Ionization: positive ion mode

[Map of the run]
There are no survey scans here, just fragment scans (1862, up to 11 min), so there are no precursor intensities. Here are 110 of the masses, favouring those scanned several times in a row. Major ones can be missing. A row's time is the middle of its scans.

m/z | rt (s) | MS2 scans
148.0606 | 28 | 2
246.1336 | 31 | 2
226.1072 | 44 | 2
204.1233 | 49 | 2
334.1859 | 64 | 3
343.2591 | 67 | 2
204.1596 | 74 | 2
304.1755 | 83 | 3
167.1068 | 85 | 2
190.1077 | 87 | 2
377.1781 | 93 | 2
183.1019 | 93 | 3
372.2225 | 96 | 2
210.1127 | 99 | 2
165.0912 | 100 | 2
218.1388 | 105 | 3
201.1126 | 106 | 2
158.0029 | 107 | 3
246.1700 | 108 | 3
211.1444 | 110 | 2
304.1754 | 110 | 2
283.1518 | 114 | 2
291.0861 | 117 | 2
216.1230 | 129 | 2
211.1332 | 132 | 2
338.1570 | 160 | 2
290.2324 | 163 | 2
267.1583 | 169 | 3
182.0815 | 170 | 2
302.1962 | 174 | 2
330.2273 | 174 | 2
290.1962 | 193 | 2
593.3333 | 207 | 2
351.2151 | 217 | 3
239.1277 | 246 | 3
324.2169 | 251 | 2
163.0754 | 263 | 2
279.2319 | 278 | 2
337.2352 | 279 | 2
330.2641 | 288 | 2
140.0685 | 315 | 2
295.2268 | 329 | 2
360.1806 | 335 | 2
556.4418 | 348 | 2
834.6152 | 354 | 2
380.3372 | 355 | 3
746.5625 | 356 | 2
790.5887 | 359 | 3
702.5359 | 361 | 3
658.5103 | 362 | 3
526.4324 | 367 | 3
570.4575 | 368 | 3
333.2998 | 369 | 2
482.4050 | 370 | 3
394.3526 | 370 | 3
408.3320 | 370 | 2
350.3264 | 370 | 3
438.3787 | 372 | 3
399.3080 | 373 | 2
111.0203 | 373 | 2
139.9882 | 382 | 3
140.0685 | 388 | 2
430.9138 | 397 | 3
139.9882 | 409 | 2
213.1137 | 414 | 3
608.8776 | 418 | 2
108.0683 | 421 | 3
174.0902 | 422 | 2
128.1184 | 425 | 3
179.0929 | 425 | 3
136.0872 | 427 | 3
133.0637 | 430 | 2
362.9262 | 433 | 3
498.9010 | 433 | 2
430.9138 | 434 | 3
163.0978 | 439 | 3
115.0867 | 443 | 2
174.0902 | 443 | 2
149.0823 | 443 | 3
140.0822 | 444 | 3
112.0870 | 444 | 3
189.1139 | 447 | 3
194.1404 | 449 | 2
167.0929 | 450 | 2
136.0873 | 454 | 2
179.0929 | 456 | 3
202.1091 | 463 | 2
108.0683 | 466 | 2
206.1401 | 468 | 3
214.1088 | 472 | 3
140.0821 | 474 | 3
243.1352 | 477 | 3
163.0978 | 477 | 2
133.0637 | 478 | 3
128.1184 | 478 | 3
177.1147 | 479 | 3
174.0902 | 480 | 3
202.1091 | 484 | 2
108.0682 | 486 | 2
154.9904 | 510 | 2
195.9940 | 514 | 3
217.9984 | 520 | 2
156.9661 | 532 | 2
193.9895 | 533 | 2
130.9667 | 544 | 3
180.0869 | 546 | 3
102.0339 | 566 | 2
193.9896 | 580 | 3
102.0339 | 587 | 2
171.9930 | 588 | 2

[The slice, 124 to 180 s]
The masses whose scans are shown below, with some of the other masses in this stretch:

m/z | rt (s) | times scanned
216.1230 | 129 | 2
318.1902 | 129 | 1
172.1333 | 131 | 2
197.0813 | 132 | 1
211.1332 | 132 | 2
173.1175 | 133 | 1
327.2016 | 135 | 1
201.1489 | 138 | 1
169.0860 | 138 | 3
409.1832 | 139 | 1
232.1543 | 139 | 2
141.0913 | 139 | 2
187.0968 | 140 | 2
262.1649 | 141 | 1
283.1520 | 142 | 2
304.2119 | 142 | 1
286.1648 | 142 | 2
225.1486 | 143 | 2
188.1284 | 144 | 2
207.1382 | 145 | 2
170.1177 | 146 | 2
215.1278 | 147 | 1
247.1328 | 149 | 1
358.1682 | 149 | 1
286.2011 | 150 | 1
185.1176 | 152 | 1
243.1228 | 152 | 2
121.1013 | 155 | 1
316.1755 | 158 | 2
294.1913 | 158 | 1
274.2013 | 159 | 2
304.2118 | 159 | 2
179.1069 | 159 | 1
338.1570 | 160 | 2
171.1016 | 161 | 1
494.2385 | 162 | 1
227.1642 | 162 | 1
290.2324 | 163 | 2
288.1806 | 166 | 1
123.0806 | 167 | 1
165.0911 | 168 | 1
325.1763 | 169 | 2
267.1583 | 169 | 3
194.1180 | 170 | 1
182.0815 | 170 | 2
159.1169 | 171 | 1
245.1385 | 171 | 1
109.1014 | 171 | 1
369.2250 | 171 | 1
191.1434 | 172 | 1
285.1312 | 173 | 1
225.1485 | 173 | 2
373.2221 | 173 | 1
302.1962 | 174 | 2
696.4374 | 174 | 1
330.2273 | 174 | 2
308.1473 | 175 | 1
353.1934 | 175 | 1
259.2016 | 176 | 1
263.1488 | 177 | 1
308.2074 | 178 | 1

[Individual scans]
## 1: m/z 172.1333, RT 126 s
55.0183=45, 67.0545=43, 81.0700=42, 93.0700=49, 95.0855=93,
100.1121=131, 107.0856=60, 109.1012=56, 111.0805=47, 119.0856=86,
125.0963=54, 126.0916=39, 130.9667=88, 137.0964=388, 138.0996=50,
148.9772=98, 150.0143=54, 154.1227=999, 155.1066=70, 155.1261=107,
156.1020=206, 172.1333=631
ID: Composition C9H18NO2+; not identified further. (p = 0.99).
Ranked candidates for C9H17NO2 [M+H]+: 0.48 gabapentin, NCC1(CC(=O)O)CCCCC1; 0.52 something else
Annotated peaks: 172.1333: precursor; 156.1020: C8H14NO2+ loss of CH4; 155.1066: C9H15O2+ loss of NH3; 154.1227: C9H16NO+ loss of H2O; 137.0964: C9H13O+ loss of H2O + NH3; 125.0963: C8H13O+ loss of CH5NO; 119.0856: C9H11+ loss of 2 H2O + NH3; 111.0805: C7H11O+ loss of C2H7NO; 109.1012: C8H13+ loss of CH5NO2; 107.0856: C8H11+; 100.1121: C6H14N+ loss of C3H4O2; 95.0855: C7H11+ loss of C2H7NO2; 93.0700: C7H9+; 81.0700: C6H9+ loss of C3H9NO2; 67.0545: C5H7+; 55.0183: C3H3O+

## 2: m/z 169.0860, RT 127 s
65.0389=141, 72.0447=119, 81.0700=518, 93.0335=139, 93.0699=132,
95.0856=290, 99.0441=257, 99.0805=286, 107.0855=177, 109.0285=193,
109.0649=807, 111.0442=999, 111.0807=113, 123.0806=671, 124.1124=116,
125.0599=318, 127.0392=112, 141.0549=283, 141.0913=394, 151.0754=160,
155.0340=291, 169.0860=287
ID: Composition C9H13O3+; not identified further. (p = 1.00).
Ranked candidates for C9H12O3 [M+H]+: 0.16 3-methyl-2-(3-oxobutyl)-2H-furan-5-one, CC(=O)CCC1OC(=O)C=C1C; 0.04 Epoxyoxophorone, CC1(C)CC(=O)C2OC2(C)C1=O; 0.03 2-(3-oxobutyl)cyclopentane-1,3-dione, CC(=O)CCC1C(=O)CCC1=O; 0.03 CC(=O)CCC1=C(C)COC1=O (in silico); 0.74 something else
Annotated peaks: 169.0860: precursor; 151.0754: C9H11O2+ loss of H2O; 141.0913: C8H13O2+ loss of CO; 141.0549: C7H9O3+ loss of C2H4; 127.0392: C6H7O3+ loss of C3H6; 125.0599: C7H9O2+ loss of C2H4O; 123.0806: C8H11O+ loss of CH2O2; 111.0807: C7H11O+ loss of C2H2O2; 111.0442: C6H7O2+ loss of C3H6O; 109.0649: C7H9O+ loss of C2H4O2; 109.0285: C6H5O2+ loss of C3H8O; 107.0855: C8H11+ loss of CH2O3; 99.0805: C6H11O+ loss of C3H2O2; 99.0441: C5H7O2+ loss of C4H6O; 95.0856: C7H11+ loss of C2H2O3; 93.0699: C7H9+ loss of C2H4O3; 93.0335: C6H5O+ loss of C3H8O2; 81.0700: C6H9+ loss of C3H4O3; 65.0389: C5H5+

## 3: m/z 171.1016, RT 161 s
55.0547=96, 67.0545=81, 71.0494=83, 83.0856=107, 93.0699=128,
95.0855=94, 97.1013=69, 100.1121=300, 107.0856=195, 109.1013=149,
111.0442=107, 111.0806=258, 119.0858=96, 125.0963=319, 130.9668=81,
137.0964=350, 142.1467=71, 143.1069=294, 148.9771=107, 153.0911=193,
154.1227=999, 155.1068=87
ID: C9H15O3+; most likely C9H14O3 as [M+H]+. No structure assigned.

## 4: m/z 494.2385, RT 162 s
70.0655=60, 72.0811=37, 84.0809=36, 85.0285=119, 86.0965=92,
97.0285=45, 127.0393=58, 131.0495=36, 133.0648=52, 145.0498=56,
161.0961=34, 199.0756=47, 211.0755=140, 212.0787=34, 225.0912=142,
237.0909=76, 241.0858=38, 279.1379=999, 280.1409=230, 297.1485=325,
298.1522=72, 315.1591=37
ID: C25H36NO9+; most likely C25H32O9 as [M+NH4]+. No structure assigned. Much of the strong signal is not assigned to this ion.

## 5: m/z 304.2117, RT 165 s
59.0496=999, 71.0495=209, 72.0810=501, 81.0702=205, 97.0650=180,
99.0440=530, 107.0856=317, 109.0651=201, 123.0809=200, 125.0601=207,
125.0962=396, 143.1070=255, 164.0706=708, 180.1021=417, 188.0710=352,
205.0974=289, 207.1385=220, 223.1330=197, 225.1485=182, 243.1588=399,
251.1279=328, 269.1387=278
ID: Tentative composition C15H30NO5+. This scan alone may not settle the call. (p = 0.75).
Annotated peaks: 243.1588: C13H23O4+ loss of C2H7NO; 225.1485: C13H21O3+; 223.1330: C13H19O3+; 207.1385: C13H19O2+; 164.0706: C9H10NO2+; 143.1070: C8H15O2+; 125.0962: C8H13O+; 125.0601: C7H9O2+; 123.0809: C8H11O+; 109.0651: C7H9O+; 107.0856: C8H11+; 99.0440: C5H7O2+; 97.0650: C6H9O+; 81.0702: C6H9+; 71.0495: C4H7O+; 59.0496: C3H7O+

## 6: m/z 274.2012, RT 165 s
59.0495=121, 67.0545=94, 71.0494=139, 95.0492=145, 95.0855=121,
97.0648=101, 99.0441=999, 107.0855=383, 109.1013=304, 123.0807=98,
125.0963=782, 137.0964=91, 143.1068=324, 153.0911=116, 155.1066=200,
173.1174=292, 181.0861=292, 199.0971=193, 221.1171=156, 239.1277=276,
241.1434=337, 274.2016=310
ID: C14H28NO4+; most likely C14H24O4 as [M+NH4]+. No structure assigned. (p = 0.81).
Annotated peaks: 274.2016: precursor; 173.1174: C9H17O3+; 155.1066: C9H15O2+; 143.1068: C8H15O2+; 137.0964: C9H13O+; 125.0963: C8H13O+; 123.0807: C8H11O+; 109.1013: C8H13+; 107.0855: C8H11+; 99.0441: C5H7O2+; 97.0648: C6H9O+; 95.0855: C7H11+; 95.0492: C6H7O+; 71.0494: C4H7O+; 67.0545: C5H7+; 59.0495: C3H7O+

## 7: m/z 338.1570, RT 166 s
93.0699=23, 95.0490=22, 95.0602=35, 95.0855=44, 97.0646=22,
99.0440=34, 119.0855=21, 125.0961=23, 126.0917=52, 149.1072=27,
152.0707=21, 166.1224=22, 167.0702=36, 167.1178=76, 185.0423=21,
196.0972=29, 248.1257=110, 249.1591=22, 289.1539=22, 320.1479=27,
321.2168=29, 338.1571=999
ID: C15H25NNaO6+; most likely C15H25NO6 as [M+Na]+. No structure assigned. This scan alone may not settle the call. (p = 0.87).
Annotated peaks: 338.1571: precursor; 320.1479: C15H23NNaO5+ loss of H2O; 248.1257: C12H19NNaO3+ loss of C3H6O3; 196.0972: C10H14NO3+; 185.0423: C6H10NaO5+; 167.0702: C9H11O3+; 166.1224: C10H16NO+; 152.0707: C8H10NO2+; 126.0917: C7H12NO+; 125.0961: C8H13O+; 119.0855: C9H11+; 99.0440: C5H7O2+; 97.0646: C6H9O+; 95.0855: C7H11+; 95.0490: C6H7O+; 93.0699: C7H9+

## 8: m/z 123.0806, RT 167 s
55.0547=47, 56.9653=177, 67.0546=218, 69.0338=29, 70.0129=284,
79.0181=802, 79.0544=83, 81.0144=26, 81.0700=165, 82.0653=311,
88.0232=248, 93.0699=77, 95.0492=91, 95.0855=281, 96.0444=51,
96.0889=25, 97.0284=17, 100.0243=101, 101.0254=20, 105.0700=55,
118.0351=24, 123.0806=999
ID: C8H11O+; most likely C8H10O as [M+H]+. No structure assigned. (p = 0.85).
Annotated peaks: 123.0806: precursor; 105.0700: C8H9+ loss of H2O; 95.0855: C7H11+ loss of CO; 95.0492: C6H7O+ loss of C2H4; 93.0699: C7H9+ loss of CH2O; 81.0700: C6H9+ loss of C2H2O; 79.0544: C6H7+ loss of C2H4O; 79.0181: C5H3O+ loss of C3H8; 67.0546: C5H7+ loss of C3H4O; 55.0547: C4H7+ loss of C4H4O

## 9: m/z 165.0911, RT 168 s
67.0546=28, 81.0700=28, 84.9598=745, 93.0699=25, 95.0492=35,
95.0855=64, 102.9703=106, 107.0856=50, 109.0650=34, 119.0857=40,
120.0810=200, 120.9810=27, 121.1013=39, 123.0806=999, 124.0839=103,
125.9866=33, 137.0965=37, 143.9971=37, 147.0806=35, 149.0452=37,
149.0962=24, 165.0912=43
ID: Mass differences fit C2H2O to 123.0806. By mass alone: 123.0806 C8H11O+, 120.0810 C8H10N+, 95.0855 C7H11+. Possible markers: 120.0810 (phenylalanine immonium).

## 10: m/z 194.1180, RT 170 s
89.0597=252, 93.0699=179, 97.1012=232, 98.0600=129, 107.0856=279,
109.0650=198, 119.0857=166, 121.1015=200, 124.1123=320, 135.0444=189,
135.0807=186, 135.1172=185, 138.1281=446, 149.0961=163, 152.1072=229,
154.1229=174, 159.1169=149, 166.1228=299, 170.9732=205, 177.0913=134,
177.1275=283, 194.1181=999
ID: Tentative composition C11H16NO2+. (p = 0.74).
Annotated peaks: 194.1181: precursor; 177.0913: C11H13O2+ loss of NH3; 166.1228: C10H16NO+ loss of CO; 152.1072: C9H14NO+ loss of C2H2O; 149.0961: C10H13O+ loss of CH3NO; 138.1281: C9H16N+ loss of C2O2; 135.1172: C10H15+ loss of CHNO2; 135.0807: C9H11O+ loss of C2H5NO; 135.0444: C8H7O2+ loss of C3H9N; 124.1123: C8H14N+ loss of C3H2O2; 121.1015: C9H13+ loss of C2H3NO2; 119.0857: C9H11+ loss of C2H5NO2; 109.0650: C7H9O+ loss of C4H7NO; 107.0856: C8H11+ loss of C3H5NO2; 98.0600: C5H8NO+ loss of C6H8O; 97.1012: C7H13+ loss of C4H3NO2; 93.0699: C7H9+

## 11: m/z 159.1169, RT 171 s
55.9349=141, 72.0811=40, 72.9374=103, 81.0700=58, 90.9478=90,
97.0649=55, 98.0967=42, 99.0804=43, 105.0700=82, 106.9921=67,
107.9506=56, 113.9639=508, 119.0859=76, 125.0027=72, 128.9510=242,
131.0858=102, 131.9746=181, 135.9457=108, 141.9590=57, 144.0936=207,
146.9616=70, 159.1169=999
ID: Composition C12H15+; not identified further. May be an in-source fragment.

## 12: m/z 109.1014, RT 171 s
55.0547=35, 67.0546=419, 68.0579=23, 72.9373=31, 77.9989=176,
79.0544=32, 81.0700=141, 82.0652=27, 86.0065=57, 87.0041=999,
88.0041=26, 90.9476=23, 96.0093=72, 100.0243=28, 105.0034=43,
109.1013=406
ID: Composition C8H13+; not identified further. This scan alone may not settle the call. Much of the strong signal is not assigned to this ion.

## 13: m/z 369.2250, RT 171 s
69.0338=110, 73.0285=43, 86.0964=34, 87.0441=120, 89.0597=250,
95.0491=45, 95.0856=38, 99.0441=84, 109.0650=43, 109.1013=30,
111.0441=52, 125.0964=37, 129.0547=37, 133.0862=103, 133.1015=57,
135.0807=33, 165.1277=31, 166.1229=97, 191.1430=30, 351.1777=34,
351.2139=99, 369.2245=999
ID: Mass differences fit H2O to 351.2139. By mass alone: 166.1229 C10H16NO+, 165.1277 C11H17O+, 135.0807 C9H11O+, 133.1015 C10H13+, 133.0862 C6H13O3+, 129.0547 C6H9O3+, 125.0964 C8H13O+, 111.0441 C6H7O2+, 109.1013 C8H13+, 109.0650 C7H9O+, 99.0441 C5H7O2+, 95.0856 C7H11+, 95.0491 C6H7O+, 89.0597 C4H9O2+, 87.0441 C4H7O2+, 86.0964 C5H12N+, 73.0285 C3H5O2+, 69.0338 C4H5O+. Possible markers: 133.0862 (polyethylene glycol unit), 89.0597 (polyethylene glycol unit).

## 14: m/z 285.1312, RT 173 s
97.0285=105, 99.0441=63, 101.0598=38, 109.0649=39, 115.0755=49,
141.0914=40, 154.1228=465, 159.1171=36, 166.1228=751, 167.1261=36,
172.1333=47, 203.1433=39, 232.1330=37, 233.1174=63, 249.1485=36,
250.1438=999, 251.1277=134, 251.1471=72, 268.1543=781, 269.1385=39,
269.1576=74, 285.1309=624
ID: Composition C12H22NaO6+; not identified further. This ion alone may not settle the call. Much of the strong signal is not assigned to this ion.

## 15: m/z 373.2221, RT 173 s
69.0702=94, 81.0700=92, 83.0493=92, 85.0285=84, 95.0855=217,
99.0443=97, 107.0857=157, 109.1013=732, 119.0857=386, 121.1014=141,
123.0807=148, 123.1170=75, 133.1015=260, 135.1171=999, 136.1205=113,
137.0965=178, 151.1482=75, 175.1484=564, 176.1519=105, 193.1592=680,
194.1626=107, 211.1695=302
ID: C19H33O7+; most likely C19H32O7 as [M+H]+. No structure assigned. (p = 0.97).
Ranked candidates for C19H32O7 [M+H]+: 0.12 CC1=CC(=O)CC(C)(C)C1CCC(C)OC1OC(CO)C(O)C(O)C1O; 0.88 something else
Annotated peaks: 211.1695: C13H23O2+; 193.1592: C13H21O+; 175.1484: C13H19+; 151.1482: C11H19+; 137.0965: C9H13O+; 135.1171: C10H15+; 133.1015: C10H13+; 123.1170: C9H15+; 123.0807: C8H11O+; 121.1014: C9H13+; 119.0857: C9H11+; 109.1013: C8H13+; 107.0857: C8H11+; 99.0443: C5H7O2+; 95.0855: C7H11+; 85.0285: C4H5O2+; 83.0493: C5H7O+; 81.0700: C6H9+; 69.0702: C5H9+

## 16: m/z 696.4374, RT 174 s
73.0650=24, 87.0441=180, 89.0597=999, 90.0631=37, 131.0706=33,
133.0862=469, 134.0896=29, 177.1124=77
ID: Likely HO-PEG15-OH, OCCOCCOCCOCCOCCOCCOCCOCCOCCOCCOCCOCCOCCOCCOCCO (C30H62O16, [M+NH4]+). (p = 0.89).
Ranked candidates for C30H62O16 [M+NH4]+: 0.89 HO-PEG15-OH, OCCOCCOCCOCCOCCOCCOCCOCCOCCOCCOCCOCCOCCOCCOCCO; 0.11 something else
Annotated peaks: 177.1124: C8H17O4+ from *CCOCCOCCOCCO; 133.0862: C6H13O3+ from *CCOCCOCCO; 89.0597: C4H9O2+ from *CCOCCO; 87.0441: C4H7O2+

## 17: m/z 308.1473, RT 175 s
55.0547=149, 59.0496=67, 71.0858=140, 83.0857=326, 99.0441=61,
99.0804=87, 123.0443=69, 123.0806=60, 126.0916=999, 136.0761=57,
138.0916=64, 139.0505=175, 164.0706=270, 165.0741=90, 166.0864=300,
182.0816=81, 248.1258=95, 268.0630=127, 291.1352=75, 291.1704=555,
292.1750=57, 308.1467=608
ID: By mass alone: 138.0916 C8H12NO+, 136.0761 C8H10NO+, 126.0916 C7H12NO+, 123.0806 C8H11O+, 123.0443 C7H7O2+, 99.0804 C6H11O+, 99.0441 C5H7O2+, 83.0857 C6H11+, 71.0858 C5H11+, 59.0496 C3H7O+, 55.0547 C4H7+.

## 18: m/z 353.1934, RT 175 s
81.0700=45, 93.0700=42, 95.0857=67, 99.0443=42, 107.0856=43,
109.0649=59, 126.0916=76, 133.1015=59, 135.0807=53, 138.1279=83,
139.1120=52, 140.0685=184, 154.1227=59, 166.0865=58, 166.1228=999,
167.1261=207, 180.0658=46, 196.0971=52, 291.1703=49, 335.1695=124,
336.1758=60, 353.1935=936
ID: Tentative composition C17H30NaO6+. The call may need more than this one scan. Much of the strong signal is not assigned to this ion.

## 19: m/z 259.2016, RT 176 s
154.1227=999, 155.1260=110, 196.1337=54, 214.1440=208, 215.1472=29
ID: Tentative composition C13H27N2O3+. (p = 0.83).
Ranked candidates for C13H23NO3 [M+NH4]+: 0.49 2-[1-[(butanoylamino)methyl]cyclohexyl]acetic acid, CCCC(=O)NCC1(CC(=O)O)CCCCC1; 0.03 2-[1-[(2-methylpropanoylamino)methyl]cyclohexyl]acetic acid, CC(C)C(=O)NCC1(CC(=O)O)CCCCC1; 0.48 something else
Annotated peaks: 214.1440: C11H20NO3+ loss of C2H7N; 196.1337: C11H18NO2+; 154.1227: C9H16NO+

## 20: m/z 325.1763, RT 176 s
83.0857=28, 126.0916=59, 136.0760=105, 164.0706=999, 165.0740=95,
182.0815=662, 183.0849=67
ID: Tentative composition C16H25N2O5+. The call may need more than this one scan. (p = 0.69).
Annotated peaks: 182.0815: C9H12NO3+; 164.0706: C9H10NO2+; 136.0760: C8H10NO+; 126.0916: C7H12NO+

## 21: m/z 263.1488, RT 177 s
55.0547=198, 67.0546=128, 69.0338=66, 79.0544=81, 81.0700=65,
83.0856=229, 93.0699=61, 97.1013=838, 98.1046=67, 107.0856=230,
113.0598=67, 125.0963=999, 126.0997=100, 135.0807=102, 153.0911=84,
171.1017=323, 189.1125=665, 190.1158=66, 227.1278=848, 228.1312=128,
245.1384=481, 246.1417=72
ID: Level 3: C12H22O6 | [M+H]+ | MG 9:1;O2 or isomer.
Annotated peaks: 245.1384: C12H21O5+ loss of H2O; 227.1278: C12H19O4+ loss of 2 H2O; 189.1125: C9H17O4+ loss of C3H6O2; 171.1017: C9H15O3+ loss of C3H8O3; 153.0911: C9H13O2+; 135.0807: C9H11O+; 125.0963: C8H13O+; 107.0856: C8H11+; 97.1013: C7H13+; 93.0699: C7H9+; 83.0856: C6H11+; 81.0700: C6H9+; 79.0544: C6H7+; 69.0338: C4H5O+; 67.0546: C5H7+; 55.0547: C4H7+

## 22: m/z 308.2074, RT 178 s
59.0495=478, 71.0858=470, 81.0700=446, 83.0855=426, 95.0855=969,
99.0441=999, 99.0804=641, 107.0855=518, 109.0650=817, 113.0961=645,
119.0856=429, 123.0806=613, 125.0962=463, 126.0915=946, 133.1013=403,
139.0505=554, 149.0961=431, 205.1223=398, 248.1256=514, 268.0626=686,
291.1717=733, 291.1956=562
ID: Tentative composition C14H30NO6+. (p = 0.78).
Annotated peaks: 205.1223: C13H17O2+; 149.0961: C10H13O+; 133.1013: C10H13+; 125.0962: C8H13O+; 123.0806: C8H11O+; 119.0856: C9H11+; 113.0961: C7H13O+; 109.0650: C7H9O+; 107.0855: C8H11+; 99.0804: C6H11O+; 99.0441: C5H7O2+; 95.0855: C7H11+; 83.0855: C6H11+; 81.0700: C6H9+; 71.0858: C5H11+; 59.0495: C3H7O+

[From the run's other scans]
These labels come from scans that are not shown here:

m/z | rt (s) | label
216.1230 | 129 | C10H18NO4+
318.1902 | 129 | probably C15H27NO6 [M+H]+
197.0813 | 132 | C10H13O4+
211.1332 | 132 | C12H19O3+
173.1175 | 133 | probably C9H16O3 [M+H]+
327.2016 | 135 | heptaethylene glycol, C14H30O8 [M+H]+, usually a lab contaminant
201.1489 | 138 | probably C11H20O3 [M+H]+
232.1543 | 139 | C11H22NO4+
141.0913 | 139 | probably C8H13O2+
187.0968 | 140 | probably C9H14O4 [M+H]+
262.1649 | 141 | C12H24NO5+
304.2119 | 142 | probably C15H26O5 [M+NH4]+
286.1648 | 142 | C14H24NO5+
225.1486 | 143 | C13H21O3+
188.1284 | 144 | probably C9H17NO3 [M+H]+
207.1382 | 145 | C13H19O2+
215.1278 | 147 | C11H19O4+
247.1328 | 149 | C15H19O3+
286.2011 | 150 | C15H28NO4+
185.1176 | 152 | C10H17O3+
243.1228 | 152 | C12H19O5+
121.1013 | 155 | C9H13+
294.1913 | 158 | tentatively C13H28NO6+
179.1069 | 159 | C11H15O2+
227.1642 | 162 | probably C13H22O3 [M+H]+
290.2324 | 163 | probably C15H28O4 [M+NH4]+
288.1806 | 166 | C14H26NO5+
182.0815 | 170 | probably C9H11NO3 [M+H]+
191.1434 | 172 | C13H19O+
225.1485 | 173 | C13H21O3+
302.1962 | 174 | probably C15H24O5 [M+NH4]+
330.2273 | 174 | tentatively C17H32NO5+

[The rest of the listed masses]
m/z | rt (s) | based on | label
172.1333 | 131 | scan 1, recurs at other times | C9H18NO2+ (perhaps background, or a peak's tail)
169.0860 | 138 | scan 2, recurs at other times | C9H13O3+ (perhaps background, or a peak's tail)
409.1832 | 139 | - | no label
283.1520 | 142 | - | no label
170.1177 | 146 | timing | probably [M+H-H2O]+ of the molecule that gives 188.1284 (C9H17NO3)
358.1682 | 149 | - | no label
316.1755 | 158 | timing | probably [M+H]+ of the molecule that gives 338.1570 (C15H25NO6)
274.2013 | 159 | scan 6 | probably C14H24O4 [M+NH4]+
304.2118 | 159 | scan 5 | tentatively C15H30NO5+
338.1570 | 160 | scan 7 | probably C15H25NO6 [M+Na]+
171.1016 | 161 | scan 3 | probably C9H14O3 [M+H]+
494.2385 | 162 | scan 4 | probably C25H32O9 [M+NH4]+ (the spectrum may be mixed)
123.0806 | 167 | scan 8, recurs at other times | probably C8H10O [M+H]+ (perhaps background, or a peak's tail)
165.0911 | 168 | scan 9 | no label
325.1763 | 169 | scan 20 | tentatively C16H25N2O5+
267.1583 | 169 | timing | probably [M+H-H2O]+ of the molecule that gives 302.1962 (C15H24O5)
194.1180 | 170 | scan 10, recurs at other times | tentatively C11H16NO2+ (perhaps background, or a peak's tail)
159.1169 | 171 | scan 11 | probably C12H15+
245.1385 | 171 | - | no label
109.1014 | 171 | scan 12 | probably C8H13+ (the spectrum may be mixed)
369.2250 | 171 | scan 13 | no label
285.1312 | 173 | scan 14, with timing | probably [M+Na]+ of the molecule that gives 263.1488 (tentatively MG 9:1;O2 or an isomer)
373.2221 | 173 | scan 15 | probably C19H32O7 [M+H]+
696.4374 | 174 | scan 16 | likely HO-PEG15-OH, C30H62O16 [M+NH4]+, usually a lab contaminant
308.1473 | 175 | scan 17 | no label
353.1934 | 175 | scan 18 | tentatively C17H30NaO6+ (the spectrum may be mixed)
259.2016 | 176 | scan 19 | tentatively C13H27N2O3+
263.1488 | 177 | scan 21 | tentatively MG 9:1;O2 or an isomer, C12H22O6 [M+H]+
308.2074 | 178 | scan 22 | tentatively C14H30NO6+

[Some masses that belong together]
- At 144 s, 2 masses probably come from one molecule, C9H17NO3: 188.1284 [M+H]+ and 170.1177 [M+H-H2O]+.
- At 160 s, 2 masses probably come from one molecule, C15H25NO6: 338.1570 [M+Na]+ and 316.1755 [M+H]+.
- At 174 s, 2 masses probably come from one molecule, C15H24O5: 302.1962 [M+NH4]+ and 267.1583 [M+H-H2O]+.
- At 177 s, 2 masses probably come from one molecule, tentatively MG 9:1;O2 or an isomer (C12H22O6): 263.1488 [M+H]+ and 285.1312 [M+Na]+.